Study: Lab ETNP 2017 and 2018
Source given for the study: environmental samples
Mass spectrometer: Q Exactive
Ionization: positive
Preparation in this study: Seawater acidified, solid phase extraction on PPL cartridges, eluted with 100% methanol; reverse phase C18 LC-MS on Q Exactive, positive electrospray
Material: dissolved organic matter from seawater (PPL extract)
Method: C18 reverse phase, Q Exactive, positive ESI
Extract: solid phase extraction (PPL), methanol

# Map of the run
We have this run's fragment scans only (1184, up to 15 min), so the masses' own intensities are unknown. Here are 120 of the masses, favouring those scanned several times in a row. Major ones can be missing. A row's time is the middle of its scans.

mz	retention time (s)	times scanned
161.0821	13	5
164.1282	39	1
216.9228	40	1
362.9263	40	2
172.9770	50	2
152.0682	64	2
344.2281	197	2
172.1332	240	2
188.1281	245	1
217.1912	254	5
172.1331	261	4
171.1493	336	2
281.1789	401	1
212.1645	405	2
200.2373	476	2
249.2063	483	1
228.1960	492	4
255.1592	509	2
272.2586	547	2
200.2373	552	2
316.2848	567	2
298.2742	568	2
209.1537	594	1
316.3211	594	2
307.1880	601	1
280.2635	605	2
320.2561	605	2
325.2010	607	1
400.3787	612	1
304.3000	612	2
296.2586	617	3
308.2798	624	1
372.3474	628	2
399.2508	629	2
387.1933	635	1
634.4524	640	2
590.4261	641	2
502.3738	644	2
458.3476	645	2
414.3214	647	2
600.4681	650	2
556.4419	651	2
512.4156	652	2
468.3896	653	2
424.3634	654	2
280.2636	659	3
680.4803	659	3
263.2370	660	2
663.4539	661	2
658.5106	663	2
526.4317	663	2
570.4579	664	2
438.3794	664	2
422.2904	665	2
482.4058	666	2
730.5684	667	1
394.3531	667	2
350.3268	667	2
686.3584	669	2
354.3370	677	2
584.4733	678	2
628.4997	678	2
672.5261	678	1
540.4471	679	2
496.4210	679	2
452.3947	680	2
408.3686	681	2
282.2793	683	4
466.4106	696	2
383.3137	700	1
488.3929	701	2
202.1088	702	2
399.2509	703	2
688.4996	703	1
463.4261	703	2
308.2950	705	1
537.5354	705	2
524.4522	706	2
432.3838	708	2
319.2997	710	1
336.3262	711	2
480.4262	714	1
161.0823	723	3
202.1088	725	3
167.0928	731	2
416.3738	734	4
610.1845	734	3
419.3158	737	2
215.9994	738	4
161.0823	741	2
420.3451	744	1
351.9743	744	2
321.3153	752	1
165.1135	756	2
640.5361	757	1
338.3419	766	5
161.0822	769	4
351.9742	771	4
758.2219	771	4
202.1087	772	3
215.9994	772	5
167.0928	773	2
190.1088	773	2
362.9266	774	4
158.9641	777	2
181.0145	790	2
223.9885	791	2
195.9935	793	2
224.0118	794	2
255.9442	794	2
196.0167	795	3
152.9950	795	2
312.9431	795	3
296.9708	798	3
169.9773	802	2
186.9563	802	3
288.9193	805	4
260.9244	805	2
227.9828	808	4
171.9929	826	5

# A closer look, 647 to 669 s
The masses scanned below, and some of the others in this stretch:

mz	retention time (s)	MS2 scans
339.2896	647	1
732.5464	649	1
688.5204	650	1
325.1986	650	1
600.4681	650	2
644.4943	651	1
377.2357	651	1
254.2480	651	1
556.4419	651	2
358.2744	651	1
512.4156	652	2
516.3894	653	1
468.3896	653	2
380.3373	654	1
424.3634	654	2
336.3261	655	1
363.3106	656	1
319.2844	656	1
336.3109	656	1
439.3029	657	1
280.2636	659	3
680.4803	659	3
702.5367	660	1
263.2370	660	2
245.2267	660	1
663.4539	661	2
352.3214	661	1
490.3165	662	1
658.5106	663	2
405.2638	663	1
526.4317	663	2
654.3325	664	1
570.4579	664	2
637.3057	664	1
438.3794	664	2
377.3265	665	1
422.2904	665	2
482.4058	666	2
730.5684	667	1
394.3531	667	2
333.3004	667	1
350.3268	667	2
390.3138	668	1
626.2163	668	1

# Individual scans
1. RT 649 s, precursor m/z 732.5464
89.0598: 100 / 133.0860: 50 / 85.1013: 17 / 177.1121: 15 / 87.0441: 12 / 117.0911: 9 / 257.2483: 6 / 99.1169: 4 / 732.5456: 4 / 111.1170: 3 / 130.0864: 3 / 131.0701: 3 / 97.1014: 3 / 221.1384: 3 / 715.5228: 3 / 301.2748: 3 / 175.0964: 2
[M+NH4]+ of C36H74O13; a weak lead is CCCCCCCCCCCCOCCOCCOCCOCCOCCOCCOCCOCCOCCOCCOCCOCCO or something close to it. Estimated probability 0.55. Likely class: Organooxygen compounds.
Annotated peaks:
- 85.1013 C6H13+
- 87.0441 C4H7O2+
- 89.0598 C4H9O2+
- 117.0911 C6H13O2+
- 133.0860 C6H13O3+
- 177.1121 C8H17O4+
- 257.2483 C16H33O2+
- 732.5456 C36H78NO13+ (precursor)

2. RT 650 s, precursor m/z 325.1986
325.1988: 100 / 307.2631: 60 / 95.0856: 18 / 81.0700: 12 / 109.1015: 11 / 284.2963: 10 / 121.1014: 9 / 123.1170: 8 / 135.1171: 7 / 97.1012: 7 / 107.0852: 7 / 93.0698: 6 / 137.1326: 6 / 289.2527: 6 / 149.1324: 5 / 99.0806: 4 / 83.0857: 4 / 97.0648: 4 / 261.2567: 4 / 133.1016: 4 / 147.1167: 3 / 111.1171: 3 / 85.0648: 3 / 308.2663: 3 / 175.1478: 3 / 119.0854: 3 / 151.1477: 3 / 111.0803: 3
Likely formula C16H30O5 ([M+Na]+, ion C16H30NaO5+). This ion alone may not settle the call. Estimated probability 0.92.
Annotated peaks:
- 81.0700 C6H9+
- 83.0857 C6H11+
- 85.0648 C5H9O+
- 93.0698 C7H9+
- 95.0856 C7H11+
- 97.0648 C6H9O+
- 97.1012 C7H13+
- 99.0806 C6H11O+
- 107.0852 C8H11+
- 109.1015 C8H13+
- 111.0803 C7H11O+
- 111.1171 C8H15+
- 119.0854 C9H11+
- 121.1014 C9H13+
- 123.1170 C9H15+
- 133.1016 C10H13+
- 135.1171 C10H15+
- 137.1326 C10H17+
- 147.1167 C11H15+
- 149.1324 C11H17+
- 151.1477 C11H19+
- 175.1478 C13H19+
- 325.1988 C16H30NaO5+ (precursor)

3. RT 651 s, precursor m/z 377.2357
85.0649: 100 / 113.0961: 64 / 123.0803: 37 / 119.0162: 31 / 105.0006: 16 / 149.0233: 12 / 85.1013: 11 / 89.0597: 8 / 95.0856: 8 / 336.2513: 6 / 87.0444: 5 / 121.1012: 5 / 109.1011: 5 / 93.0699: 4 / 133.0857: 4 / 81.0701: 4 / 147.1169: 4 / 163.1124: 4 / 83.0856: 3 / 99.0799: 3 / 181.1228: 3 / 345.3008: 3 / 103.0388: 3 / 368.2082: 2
Likely formula C19H36O5S ([M+H]+, ion C19H37O5S+). Estimated probability 0.86. Likely class: Carboxylic acids and derivatives. A better scan would help confirm this.
Annotated peaks:
- 81.0701 C6H9+
- 85.0649 C5H9O+
- 85.1013 C6H13+
- 87.0444 C4H7O2+
- 93.0699 C7H9+
- 95.0856 C7H11+
- 105.0006 C3H5O2S+
- 109.1011 C8H13+
- 113.0961 C7H13O+
- 119.0162 C4H7O2S+
- 121.1012 C9H13+
- 123.0803 C8H11O+

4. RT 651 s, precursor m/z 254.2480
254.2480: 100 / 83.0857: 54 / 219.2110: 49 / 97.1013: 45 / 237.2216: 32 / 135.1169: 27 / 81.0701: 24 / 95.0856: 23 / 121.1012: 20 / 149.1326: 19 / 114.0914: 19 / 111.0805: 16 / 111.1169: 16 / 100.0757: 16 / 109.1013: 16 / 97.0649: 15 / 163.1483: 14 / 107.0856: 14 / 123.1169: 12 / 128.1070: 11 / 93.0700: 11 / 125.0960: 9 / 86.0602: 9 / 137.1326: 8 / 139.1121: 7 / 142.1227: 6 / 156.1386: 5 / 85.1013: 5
Likely formula C16H31NO ([M+H]+, ion C16H32NO+). Estimated probability 0.74.
Annotated peaks:
- 81.0701 C6H9+
- 83.0857 C6H11+
- 85.1013 C6H13+
- 86.0602 C4H8NO+
- 93.0700 C7H9+
- 95.0856 C7H11+
- 97.0649 C6H9O+
- 97.1013 C7H13+
- 100.0757 C5H10NO+
- 107.0856 C8H11+
- 109.1013 C8H13+
- 111.0805 C7H11O+
- 111.1169 C8H15+
- 114.0914 C6H12NO+
- 121.1012 C9H13+
- 123.1169 C9H15+
- 125.0960 C8H13O+
- 128.1070 C7H14NO+
- 135.1169 C10H15+
- 137.1326 C10H17+
- 139.1121 C9H15O+
- 142.1227 C8H16NO+
- 156.1386 C9H18NO+ (loss of C7H14)
- 219.2110 C16H27+ (loss of H2O + NH3)
- 237.2216 C16H29O+ (loss of NH3)
- 254.2480 C16H32NO+ (precursor)

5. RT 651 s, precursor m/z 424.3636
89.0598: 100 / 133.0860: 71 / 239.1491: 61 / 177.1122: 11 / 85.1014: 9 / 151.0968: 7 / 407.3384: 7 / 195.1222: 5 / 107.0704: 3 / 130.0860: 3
Likely Laureth-5, CCCCCCCCCCCCOCCOCCOCCOCCOCCO or a close isomer (C22H46O6, [M+NH4]+). Estimated probability 0.81. Likely class: Organooxygen compounds.
Annotated peaks:
- 85.1014 C6H13+
- 151.0968 C6H15O4+
- 195.1222 C8H19O5+
- 239.1491 C10H23O6+
- 407.3384 C22H47O6+ (loss of NH3)

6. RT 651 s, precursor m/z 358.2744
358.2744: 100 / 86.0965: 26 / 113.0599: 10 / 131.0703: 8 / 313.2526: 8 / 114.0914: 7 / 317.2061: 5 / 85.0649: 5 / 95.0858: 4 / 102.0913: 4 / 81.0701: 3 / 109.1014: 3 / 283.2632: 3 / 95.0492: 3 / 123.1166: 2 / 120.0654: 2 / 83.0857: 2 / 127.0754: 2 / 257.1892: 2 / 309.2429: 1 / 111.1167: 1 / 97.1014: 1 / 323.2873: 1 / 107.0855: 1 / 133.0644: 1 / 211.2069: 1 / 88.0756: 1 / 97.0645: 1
Likely formula C23H35NO2 ([M+H]+, ion C23H36NO2+). A better scan would help confirm this. Estimated probability 0.73.
Annotated peaks:
- 81.0701 C6H9+
- 83.0857 C6H11+
- 85.0649 C5H9O+
- 86.0965 C5H12N+
- 95.0492 C6H7O+
- 95.0858 C7H11+
- 97.1014 C7H13+
- 102.0913 C5H12NO+
- 107.0855 C8H11+
- 109.1014 C8H13+
- 111.1167 C8H15+
- 113.0599 C6H9O2+
- 114.0914 C6H12NO+
- 123.1166 C9H15+
- 127.0754 C7H11O2+
- 133.0644 C9H9O+
- 313.2526 C22H33O+ (loss of CH3NO)
- 358.2744 C23H36NO2+ (precursor)
Candidates for C23H35NO2 [M+H]+, with the chance of each:
- 1-[4-(1-adamantyl)phenoxy]-3-(tert-butylamino)propan-2-ol, CC(C)(C)NCC(O)COc1ccc(C23CC4CC(CC(C4)C2)C3)cc1: 0.21
- none of these: 0.79

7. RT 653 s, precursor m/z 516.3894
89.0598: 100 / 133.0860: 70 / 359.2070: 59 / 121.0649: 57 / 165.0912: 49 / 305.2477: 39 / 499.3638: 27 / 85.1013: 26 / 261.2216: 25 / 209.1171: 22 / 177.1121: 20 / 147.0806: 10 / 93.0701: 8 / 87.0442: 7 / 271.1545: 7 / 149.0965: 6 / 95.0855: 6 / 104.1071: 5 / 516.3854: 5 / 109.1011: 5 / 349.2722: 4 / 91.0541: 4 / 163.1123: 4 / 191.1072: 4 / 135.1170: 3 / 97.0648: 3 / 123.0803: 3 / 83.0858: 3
Ion formula C28H54NO7+; adduct and structure open. Estimated probability 1.00.
Annotated peaks:
- 85.1013 C6H13+
- 87.0442 C4H7O2+
- 93.0701 C7H9+
- 95.0855 C7H11+
- 109.1011 C8H13+
- 121.0649 C8H9O+
- 147.0806 C10H11O+
- 149.0965 C10H13O+
- 165.0912 C10H13O2+
- 209.1171 C12H17O3+
- 261.2216 C18H29O+
- 271.1545 C14H23O5+
- 359.2070 C18H31O7+
- 499.3638 C28H51O7+ (loss of NH3)
- 516.3854 C28H54NO7+ (precursor)

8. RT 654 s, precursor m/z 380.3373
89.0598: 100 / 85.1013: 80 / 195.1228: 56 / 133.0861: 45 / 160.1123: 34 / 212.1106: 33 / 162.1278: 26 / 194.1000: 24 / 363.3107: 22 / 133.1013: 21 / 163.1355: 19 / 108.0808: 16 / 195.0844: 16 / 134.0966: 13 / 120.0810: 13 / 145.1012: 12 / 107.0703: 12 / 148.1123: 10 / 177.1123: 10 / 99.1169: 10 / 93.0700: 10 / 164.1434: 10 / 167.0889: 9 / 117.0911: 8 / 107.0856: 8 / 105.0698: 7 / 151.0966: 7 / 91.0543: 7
Best ion formula, uncertain: C20H46NO5+. Estimated probability 0.75. Likely class: Organooxygen compounds.
Annotated peaks:
- 85.1013 C6H13+
- 91.0543 C7H7+
- 93.0700 C7H9+
- 99.1169 C7H15+
- 105.0698 C8H9+
- 107.0703 C4H11O3+
- 107.0856 C8H11+
- 117.0911 C6H13O2+
- 133.1013 C10H13+
- 145.1012 C11H13+
- 151.0966 C6H15O4+
- 162.1278 C11H16N+
- 163.1355 C11H17N+•
- 164.1434 C11H18N+
- 195.1228 C8H19O5+
- 363.3107 C20H43O5+ (loss of NH3)

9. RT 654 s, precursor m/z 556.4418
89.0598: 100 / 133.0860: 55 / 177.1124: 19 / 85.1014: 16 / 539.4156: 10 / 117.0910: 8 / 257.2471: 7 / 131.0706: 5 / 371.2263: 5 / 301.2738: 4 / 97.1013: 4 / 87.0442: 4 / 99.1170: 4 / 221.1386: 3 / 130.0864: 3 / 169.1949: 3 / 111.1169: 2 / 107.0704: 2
[M+NH4]+ of C28H58O9; a weak lead is Octaethylene glycol monododecyl ether, CCCCCCCCCCCCOCCOCCOCCOCCOCCOCCOCCOCCO or something close to it. Estimated probability 0.58. Likely class: Organooxygen compounds.
Annotated peaks:
- 85.1014 C6H13+
- 89.0598 C4H9O2+
- 97.1013 C7H13+
- 117.0910 C6H13O2+
- 131.0706 C6H11O3+
- 133.0860 C6H13O3+
- 177.1124 C8H17O4+
- 257.2471 C16H33O2+
- 301.2738 C18H37O3+
- 539.4156 C28H59O9+ (loss of NH3)

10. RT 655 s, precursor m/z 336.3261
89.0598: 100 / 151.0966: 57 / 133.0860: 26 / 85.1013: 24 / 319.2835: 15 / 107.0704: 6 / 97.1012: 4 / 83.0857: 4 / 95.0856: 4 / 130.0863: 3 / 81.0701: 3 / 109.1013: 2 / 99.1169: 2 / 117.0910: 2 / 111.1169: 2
Best ion formula, uncertain: C22H42NO+. A better scan would help confirm this. Much of the strong signal is not assigned to this ion.

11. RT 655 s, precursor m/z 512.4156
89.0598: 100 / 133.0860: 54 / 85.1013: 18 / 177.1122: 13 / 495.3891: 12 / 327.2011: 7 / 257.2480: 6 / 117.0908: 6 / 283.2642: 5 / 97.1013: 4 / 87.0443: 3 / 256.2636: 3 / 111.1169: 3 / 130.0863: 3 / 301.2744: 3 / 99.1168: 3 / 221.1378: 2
Likely Dodecylheptaglycol, CCCCCCCCCCCCOCCOCCOCCOCCOCCOCCOCCO or a close isomer (C26H54O8, [M+NH4]+). Estimated probability 0.70.
Annotated peaks:
- 85.1013 C6H13+
- 89.0598 C4H9O2+
- 117.0908 C6H13O2+
- 133.0860 C6H13O3+
- 177.1122 C8H17O4+
- 257.2480 C16H33O2+
- 327.2011 C14H31O8+
- 495.3891 C26H55O8+ (loss of NH3)

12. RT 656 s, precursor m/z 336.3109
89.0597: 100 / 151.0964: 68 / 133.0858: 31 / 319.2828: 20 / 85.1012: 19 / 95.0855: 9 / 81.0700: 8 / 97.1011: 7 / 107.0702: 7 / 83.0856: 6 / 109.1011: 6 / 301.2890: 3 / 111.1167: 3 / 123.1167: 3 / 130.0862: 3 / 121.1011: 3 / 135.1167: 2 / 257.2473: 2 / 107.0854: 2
Likely Triethylene Glycol Monododecyl Ether, CCCCCCCCCCCCOCCOCCOCCO or a close isomer (C18H38O4, [M+NH4]+). Estimated probability 0.71. Likely class: Organooxygen compounds.
Annotated peaks:
- 81.0700 C6H9+
- 83.0856 C6H11+
- 85.1012 C6H13+
- 95.0855 C7H11+
- 97.1011 C7H13+
- 107.0702 C4H11O3+
- 109.1011 C8H13+
- 151.0964 C6H15O4+

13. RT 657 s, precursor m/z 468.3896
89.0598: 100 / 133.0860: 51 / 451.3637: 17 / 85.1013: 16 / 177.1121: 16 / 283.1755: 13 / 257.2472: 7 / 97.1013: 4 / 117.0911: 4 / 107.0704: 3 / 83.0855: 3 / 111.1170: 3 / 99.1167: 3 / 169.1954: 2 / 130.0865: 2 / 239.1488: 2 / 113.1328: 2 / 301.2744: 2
Likely formula C24H50O7 ([M+NH4]+, ion C24H54NO7+). Estimated probability 0.81.
Annotated peaks:
- 85.1013 C6H13+
- 257.2472 C16H33O2+
- 283.1755 C12H27O7+
- 451.3637 C24H51O7+ (loss of NH3)
Candidates for C24H50O7 [M+NH4]+, with the chance of each:
- Hexaethylene glycol monododecyl ether, CCCCCCCCCCCCOCCOCCOCCOCCOCCOCCO: 0.38
- CCCCCCCCCCC(C)OCCOCCOCCOCCOCCOCCO (in silico): 0.05
- none of these: 0.57

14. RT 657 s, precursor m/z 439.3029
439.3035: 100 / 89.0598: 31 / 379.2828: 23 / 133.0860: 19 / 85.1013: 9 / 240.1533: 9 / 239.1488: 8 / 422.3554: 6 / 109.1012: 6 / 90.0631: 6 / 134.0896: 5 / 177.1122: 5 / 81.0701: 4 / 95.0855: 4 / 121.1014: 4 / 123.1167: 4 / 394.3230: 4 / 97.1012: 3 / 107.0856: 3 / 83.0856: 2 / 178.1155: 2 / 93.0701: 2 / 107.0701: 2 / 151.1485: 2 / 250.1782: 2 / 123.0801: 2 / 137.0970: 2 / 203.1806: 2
Likely formula C23H44O6 ([M+Na]+, ion C23H44NaO6+). Estimated probability 0.97.
Annotated peaks:
- 81.0701 C6H9+
- 83.0856 C6H11+
- 85.1013 C6H13+
- 93.0701 C7H9+
- 95.0855 C7H11+
- 97.1012 C7H13+
- 107.0701 C4H11O3+
- 107.0856 C8H11+
- 109.1012 C8H13+
- 121.1014 C9H13+
- 123.0801 C8H11O+
- 123.1167 C9H15+
- 137.0970 C9H13O+
- 151.1485 C11H19+
- 203.1806 C15H23+
- 239.1488 C10H23O6+
- 379.2828 C21H40NaO4+ (loss of C2H4O2)
- 439.3035 C23H44NaO6+ (precursor)

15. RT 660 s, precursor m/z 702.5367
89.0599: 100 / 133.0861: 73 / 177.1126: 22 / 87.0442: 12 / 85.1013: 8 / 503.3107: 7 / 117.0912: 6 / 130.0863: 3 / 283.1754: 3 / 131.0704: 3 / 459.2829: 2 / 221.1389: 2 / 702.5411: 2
Best ion formula, uncertain: C35H76NO12+. Estimated probability 0.58.
Annotated peaks:
- 85.1013 C6H13+
- 87.0442 C4H7O2+
- 89.0599 C4H9O2+
- 117.0912 C6H13O2+
- 133.0861 C6H13O3+
- 177.1126 C8H17O4+
- 702.5411 C35H76NO12+ (precursor)
Candidates for C35H72O12 [M+NH4]+, with the chance of each:
- CCCCCCCCCCCCCOCCOCCOCCOCCOCCOCCOCCOCCOCCOCCOCCO: 0.41
- none of these: 0.59

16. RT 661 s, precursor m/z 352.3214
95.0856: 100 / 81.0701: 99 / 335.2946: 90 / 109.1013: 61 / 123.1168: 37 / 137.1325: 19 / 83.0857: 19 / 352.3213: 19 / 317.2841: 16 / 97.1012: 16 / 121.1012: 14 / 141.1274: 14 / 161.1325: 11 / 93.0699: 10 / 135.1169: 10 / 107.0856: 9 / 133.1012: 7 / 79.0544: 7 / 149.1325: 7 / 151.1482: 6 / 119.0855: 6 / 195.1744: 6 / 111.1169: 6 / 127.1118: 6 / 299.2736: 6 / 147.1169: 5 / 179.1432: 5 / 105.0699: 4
Tentatively the lipid FA 22:3 (C22H38O2, [M+NH4]+). Estimated probability 0.55.
Annotated peaks:
- 79.0544 C6H7+
- 81.0701 C6H9+
- 83.0857 C6H11+
- 93.0699 C7H9+
- 95.0856 C7H11+
- 97.1012 C7H13+
- 105.0699 C8H9+
- 107.0856 C8H11+
- 109.1013 C8H13+
- 111.1169 C8H15+
- 119.0855 C9H11+
- 121.1012 C9H13+
- 123.1168 C9H15+
- 127.1118 C8H15O+
- 133.1012 C10H13+
- 135.1169 C10H15+
- 137.1325 C10H17+
- 141.1274 C9H17O+
- 147.1169 C11H15+
- 149.1325 C11H17+
- 151.1482 C11H19+
- 161.1325 C12H17+
- 179.1432 C12H19O+
- 195.1744 C13H23O+
- 299.2736 C22H35+ (loss of 2 H2O + NH3)
- 317.2841 C22H37O+ (loss of H2O + NH3)
- 335.2946 C22H39O2+ (loss of NH3)
- 352.3213 C22H42NO2+ (precursor)

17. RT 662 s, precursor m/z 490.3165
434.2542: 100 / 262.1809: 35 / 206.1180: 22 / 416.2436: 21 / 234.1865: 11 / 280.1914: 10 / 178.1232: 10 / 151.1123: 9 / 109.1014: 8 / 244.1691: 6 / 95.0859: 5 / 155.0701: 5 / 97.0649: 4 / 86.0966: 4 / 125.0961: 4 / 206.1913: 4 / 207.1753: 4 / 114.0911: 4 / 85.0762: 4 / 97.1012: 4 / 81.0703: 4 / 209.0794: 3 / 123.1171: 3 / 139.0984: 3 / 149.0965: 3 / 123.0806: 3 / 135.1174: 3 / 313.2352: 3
Best ion formula, uncertain: C28H44NO6+. Estimated probability 0.69.
Annotated peaks:
- 86.0966 C5H12N+
- 95.0859 C7H11+
- 97.0649 C6H9O+
- 109.1014 C8H13+
- 125.0961 C8H13O+
- 151.1123 C10H15O+
- 155.0701 C8H11O3+
- 178.1232 C11H16NO+
- 206.1180 C12H16NO2+
- 206.1913 C14H24N+
- 234.1865 C15H24NO+
- 244.1691 C16H22NO+
- 262.1809 C16H24NO2+
- 280.1914 C16H26NO3+
- 416.2436 C24H34NO5+ (loss of C4H10O)
- 434.2542 C24H36NO6+ (loss of C4H8)

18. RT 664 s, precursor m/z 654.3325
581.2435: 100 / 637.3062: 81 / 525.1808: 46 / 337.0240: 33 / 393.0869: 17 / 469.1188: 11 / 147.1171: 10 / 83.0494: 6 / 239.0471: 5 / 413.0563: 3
[M+NH4]+ of C33H50O8P2; best candidate, uncertain: CC(C)(C)c1ccc(OP2(=O)OCC3(CO2)COP(=O)(Oc2ccc(C(C)(C)C)cc2C(C)(C)C)OC3)c(C(C)(C)C)c1. Estimated probability 0.66. Likely class: Organic phosphoric acids and derivatives.
Annotated peaks:
- 83.0494 C5H7O+
- 147.1171 C11H15+
- 239.0471 C11H12O4P+
- 337.0240 C11H15O8P2+
- 393.0869 C15H23O8P2+
- 469.1188 C21H27O8P2+
- 525.1808 C25H35O8P2+
- 581.2435 C29H43O8P2+ (loss of C4H11N)
- 637.3062 C33H51O8P2+ (loss of NH3)
Candidates for C33H50O8P2 [M+NH4]+, with the chance of each:
- CC(C)(C)c1ccc(OP2(=O)OCC3(CO2)COP(=O)(Oc2ccc(C(C)(C)C)cc2C(C)(C)C)OC3)c(C(C)(C)C)c1: 0.66
- none of these: 0.34

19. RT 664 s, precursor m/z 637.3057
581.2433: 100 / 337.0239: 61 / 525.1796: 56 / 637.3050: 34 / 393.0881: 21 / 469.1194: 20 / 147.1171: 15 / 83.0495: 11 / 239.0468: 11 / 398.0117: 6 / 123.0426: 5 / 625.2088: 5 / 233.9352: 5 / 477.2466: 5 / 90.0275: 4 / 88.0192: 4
Comes out with scan 18, and together they fit one molecule, C33H50O8P2, as [M+NH4]+ there and [M+H]+ here. [M+H]+ of C33H50O8P2; best candidate, uncertain: CC(C)(C)c1ccc(OP2(=O)OCC3(CO2)COP(=O)(Oc2ccc(C(C)(C)C)cc2C(C)(C)C)OC3)c(C(C)(C)C)c1. Estimated probability 0.64. Likely class: Organic phosphoric acids and derivatives.
Annotated peaks:
- 83.0495 C5H7O+
- 147.1171 C11H15+
- 239.0468 C11H12O4P+
- 337.0239 C11H15O8P2+
- 469.1194 C21H27O8P2+
- 525.1796 C25H35O8P2+
- 581.2433 C29H43O8P2+ (loss of C4H8)
- 637.3050 C33H51O8P2+ (precursor)
Candidates for C33H50O8P2 [M+H]+, with the chance of each:
- CC(C)(C)c1ccc(OP2(=O)OCC3(CO2)COP(=O)(Oc2ccc(C(C)(C)C)cc2C(C)(C)C)OC3)c(C(C)(C)C)c1: 0.64
- none of these: 0.36

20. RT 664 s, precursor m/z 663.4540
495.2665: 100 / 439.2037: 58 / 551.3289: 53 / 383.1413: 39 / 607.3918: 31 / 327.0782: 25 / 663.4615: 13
Tris(2,4-di-tert-butylphenyl)phosphate, C42H63O4P, [M+H]+, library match (level 2). SMILES CC(C)(C)c1ccc(OP(=O)(Oc2ccc(C(C)(C)C)cc2C(C)(C)C)Oc2ccc(C(C)(C)C)cc2C(C)(C)C)c(C(C)(C)C)c1.
Annotated peaks:
- 383.1413 C22H24O4P+
- 439.2037 C26H32O4P+
- 495.2665 C30H40O4P+
- 551.3289 C34H48O4P+
- 607.3918 C38H56O4P+ (loss of C4H8)
- 663.4615 C42H64O4P+ (precursor)

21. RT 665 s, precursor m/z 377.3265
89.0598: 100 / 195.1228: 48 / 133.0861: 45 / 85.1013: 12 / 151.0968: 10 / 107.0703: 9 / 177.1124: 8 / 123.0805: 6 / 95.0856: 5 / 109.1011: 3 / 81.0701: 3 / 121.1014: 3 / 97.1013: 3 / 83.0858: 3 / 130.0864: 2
[M+H]+ of C21H44O5; a weak lead is 2-[2-[2-(2-tridecoxyethoxy)ethoxy]ethoxy]ethanol, CCCCCCCCCCCCCOCCOCCOCCOCCO or something close to it. Estimated probability 0.62. Likely class: Organooxygen compounds.
Annotated peaks:
- 85.1013 C6H13+
- 95.0856 C7H11+
- 107.0703 C4H11O3+
- 123.0805 C8H11O+
- 151.0968 C6H15O4+
- 195.1228 C8H19O5+

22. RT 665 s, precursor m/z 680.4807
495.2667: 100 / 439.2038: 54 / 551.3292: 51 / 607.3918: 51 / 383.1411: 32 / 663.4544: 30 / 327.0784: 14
Comes out with scan 20, and together they fit one molecule, C42H63O4P, as [M+H]+ there and [M+NH4]+ here. [M+NH4]+ of C42H63O4P, probably Tris(2,4-di-tert-butylphenyl)phosphate, CC(C)(C)c1ccc(OP(=O)(Oc2ccc(C(C)(C)C)cc2C(C)(C)C)Oc2ccc(C(C)(C)C)cc2C(C)(C)C)c(C(C)(C)C)c1. Estimated probability 0.84.
Annotated peaks:
- 327.0784 C18H16O4P+
- 383.1411 C22H24O4P+
- 439.2038 C26H32O4P+
- 495.2667 C30H40O4P+
- 551.3292 C34H48O4P+
- 607.3918 C38H56O4P+ (loss of C4H11N)
- 663.4544 C42H64O4P+ (loss of NH3)
Candidates for C42H63O4P [M+NH4]+, with the chance of each:
- Tris(2,4-di-tert-butylphenyl)phosphate, CC(C)(C)c1ccc(OP(=O)(Oc2ccc(C(C)(C)C)cc2C(C)(C)C)Oc2ccc(C(C)(C)C)cc2C(C)(C)C)c(C(C)(C)C)c1: 0.84
- none of these: 0.16

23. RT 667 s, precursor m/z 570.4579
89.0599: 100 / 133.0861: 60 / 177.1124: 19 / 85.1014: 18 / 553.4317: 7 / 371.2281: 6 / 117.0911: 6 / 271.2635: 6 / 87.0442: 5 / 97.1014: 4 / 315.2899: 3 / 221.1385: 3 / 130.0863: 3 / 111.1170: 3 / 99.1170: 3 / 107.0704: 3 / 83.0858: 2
Likely formula C29H60O9 ([M+NH4]+, ion C29H64NO9+). Estimated probability 0.97. Likely class: Organooxygen compounds.
Annotated peaks:
- 85.1014 C6H13+
- 87.0442 C4H7O2+
- 89.0599 C4H9O2+
- 117.0911 C6H13O2+
- 133.0861 C6H13O3+
- 177.1124 C8H17O4+
- 271.2635 C17H35O2+
- 371.2281 C16H35O9+
- 553.4317 C29H61O9+ (loss of NH3)
Candidates for C29H60O9 [M+NH4]+, with the chance of each:
- CCCCCCCCCCCCCOCCOCCOCCOCCOCCOCCOCCOCCO: 0.24
- CCCCCCCCCCCCOCCOCCOCCOCCOCCOCCOCCOCCOC: 0.04
- CC(C)CCCCCCCCCCOCCOCCOCCOCCOCCOCCOCCOCCO: 0.03
- none of these: 0.69

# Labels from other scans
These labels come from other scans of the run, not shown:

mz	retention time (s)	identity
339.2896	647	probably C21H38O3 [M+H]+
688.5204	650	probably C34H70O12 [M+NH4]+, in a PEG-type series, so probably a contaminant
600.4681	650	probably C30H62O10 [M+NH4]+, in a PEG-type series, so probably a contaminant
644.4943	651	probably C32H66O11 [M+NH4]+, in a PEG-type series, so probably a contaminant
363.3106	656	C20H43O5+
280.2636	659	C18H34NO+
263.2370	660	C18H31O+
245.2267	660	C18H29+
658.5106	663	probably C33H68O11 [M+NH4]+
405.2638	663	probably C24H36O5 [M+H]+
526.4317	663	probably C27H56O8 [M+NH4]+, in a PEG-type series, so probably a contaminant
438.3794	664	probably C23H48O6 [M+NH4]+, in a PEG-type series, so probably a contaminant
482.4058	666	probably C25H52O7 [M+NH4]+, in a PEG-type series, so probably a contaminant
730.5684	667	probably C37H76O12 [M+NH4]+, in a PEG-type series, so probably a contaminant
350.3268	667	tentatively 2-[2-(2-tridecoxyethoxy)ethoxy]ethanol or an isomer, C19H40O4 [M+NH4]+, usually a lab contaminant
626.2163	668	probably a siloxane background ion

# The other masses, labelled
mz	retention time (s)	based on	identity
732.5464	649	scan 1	tentatively CCCCCCCCCCCCOCCOCCOCCOCCOCCOCCOCCOCCOCCOCCOCCOCCO or an isomer, C36H74O13 [M+NH4]+, usually a lab contaminant
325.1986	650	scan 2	probably C16H30O5 [M+Na]+
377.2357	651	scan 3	probably C19H36O5S [M+H]+
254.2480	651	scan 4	probably C16H31NO [M+H]+
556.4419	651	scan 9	tentatively Octaethylene glycol monododecyl ether or an isomer, C28H58O9 [M+NH4]+, usually a lab contaminant
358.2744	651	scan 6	probably C23H35NO2 [M+H]+
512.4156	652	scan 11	likely Dodecylheptaglycol or an isomer, C26H54O8 [M+NH4]+, usually a lab contaminant
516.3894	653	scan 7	C28H54NO7+
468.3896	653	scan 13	probably C24H50O7 [M+NH4]+, in a PEG-type series, so probably a contaminant
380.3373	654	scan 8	tentatively C20H46NO5+, in a PEG-type series, so probably a contaminant
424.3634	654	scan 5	likely Laureth-5 or an isomer, C22H46O6 [M+NH4]+, usually a lab contaminant
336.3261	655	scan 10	tentatively C22H42NO+ (the spectrum may be mixed)
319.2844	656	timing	probably [M+H]+ of the molecule that gives 336.3109 (likely Triethylene Glycol Monododecyl Ether or an isomer), usually a lab contaminant
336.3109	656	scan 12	likely Triethylene Glycol Monododecyl Ether or an isomer, C18H38O4 [M+NH4]+, usually a lab contaminant
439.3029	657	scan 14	probably C23H44O6 [M+Na]+
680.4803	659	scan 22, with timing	probably [M+NH4]+ of the molecule that gives 663.4539 (putatively Tris(2,4-di-tert-butylphenyl)phosphate), usually a lab contaminant
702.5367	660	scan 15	tentatively C35H76NO12+
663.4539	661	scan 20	putatively Tris(2,4-di-tert-butylphenyl)phosphate, C42H63O4P [M+H]+, usually a lab contaminant
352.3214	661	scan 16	tentatively FA 22:3, C22H38O2 [M+NH4]+
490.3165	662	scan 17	tentatively C28H44NO6+
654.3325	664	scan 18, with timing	probably [M+NH4]+ of the molecule that gives 637.3057 (C33H50O8P2), usually a lab contaminant
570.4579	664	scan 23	probably C29H60O9 [M+NH4]+, in a PEG-type series, so probably a contaminant
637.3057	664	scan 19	tentatively CC(C)(C)c1ccc(OP2(=O)OCC3(CO2)COP(=O)(Oc2ccc(C(C)(C)C)cc2C(C)(C)C)OC3)c(C(C)(C)C)c1, C33H50O8P2 [M+H]+, usually a lab contaminant
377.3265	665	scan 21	tentatively 2-[2-[2-(2-tridecoxyethoxy)ethoxy]ethoxy]ethanol or an isomer, C21H44O5 [M+H]+, usually a lab contaminant
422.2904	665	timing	probably [M+NH4]+ of the molecule that gives 405.2638 (C24H36O5)
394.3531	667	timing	probably [M+NH4]+ of the molecule that gives 377.3265 (C21H44O5), usually a lab contaminant
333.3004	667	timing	probably [M+H]+ of the molecule that gives 350.3268 (tentatively 2-[2-(2-tridecoxyethoxy)ethoxy]ethanol or an isomer), usually a lab contaminant
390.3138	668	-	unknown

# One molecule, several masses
- At 656 s, 2 masses probably come from one molecule, likely Triethylene Glycol Monododecyl Ether or an isomer (C18H38O4), usually a lab contaminant: 336.3109 [M+NH4]+ and 319.2844 [M+H]+.
- At 661 s, 2 masses probably come from one molecule, putatively Tris(2,4-di-tert-butylphenyl)phosphate (C42H63O4P), usually a lab contaminant: 663.4539 [M+H]+ and 680.4803 [M+NH4]+.
- At 663 s, 2 masses probably come from one molecule, C24H36O5: 405.2638 [M+H]+ and 422.2904 [M+NH4]+.
- At 664 s, 2 masses probably come from one molecule, tentatively CC(C)(C)c1ccc(OP2(=O)OCC3(CO2)COP(=O)(Oc2ccc(C(C)(C)C)cc2C(C)(C)C)OC3)c(C(C)(C)C)c1 (C33H50O8P2), usually a lab contaminant: 637.3057 [M+H]+ and 654.3325 [M+NH4]+.
- At 665 s, 2 masses probably come from one molecule, tentatively 2-[2-[2-(2-tridecoxyethoxy)ethoxy]ethoxy]ethanol or an isomer (C21H44O5), usually a lab contaminant: 377.3265 [M+H]+ and 394.3531 [M+NH4]+.
- At 667 s, 2 masses probably come from one molecule, tentatively 2-[2-(2-tridecoxyethoxy)ethoxy]ethanol or an isomer (C19H40O4), usually a lab contaminant: 350.3268 [M+NH4]+ and 333.3004 [M+H]+.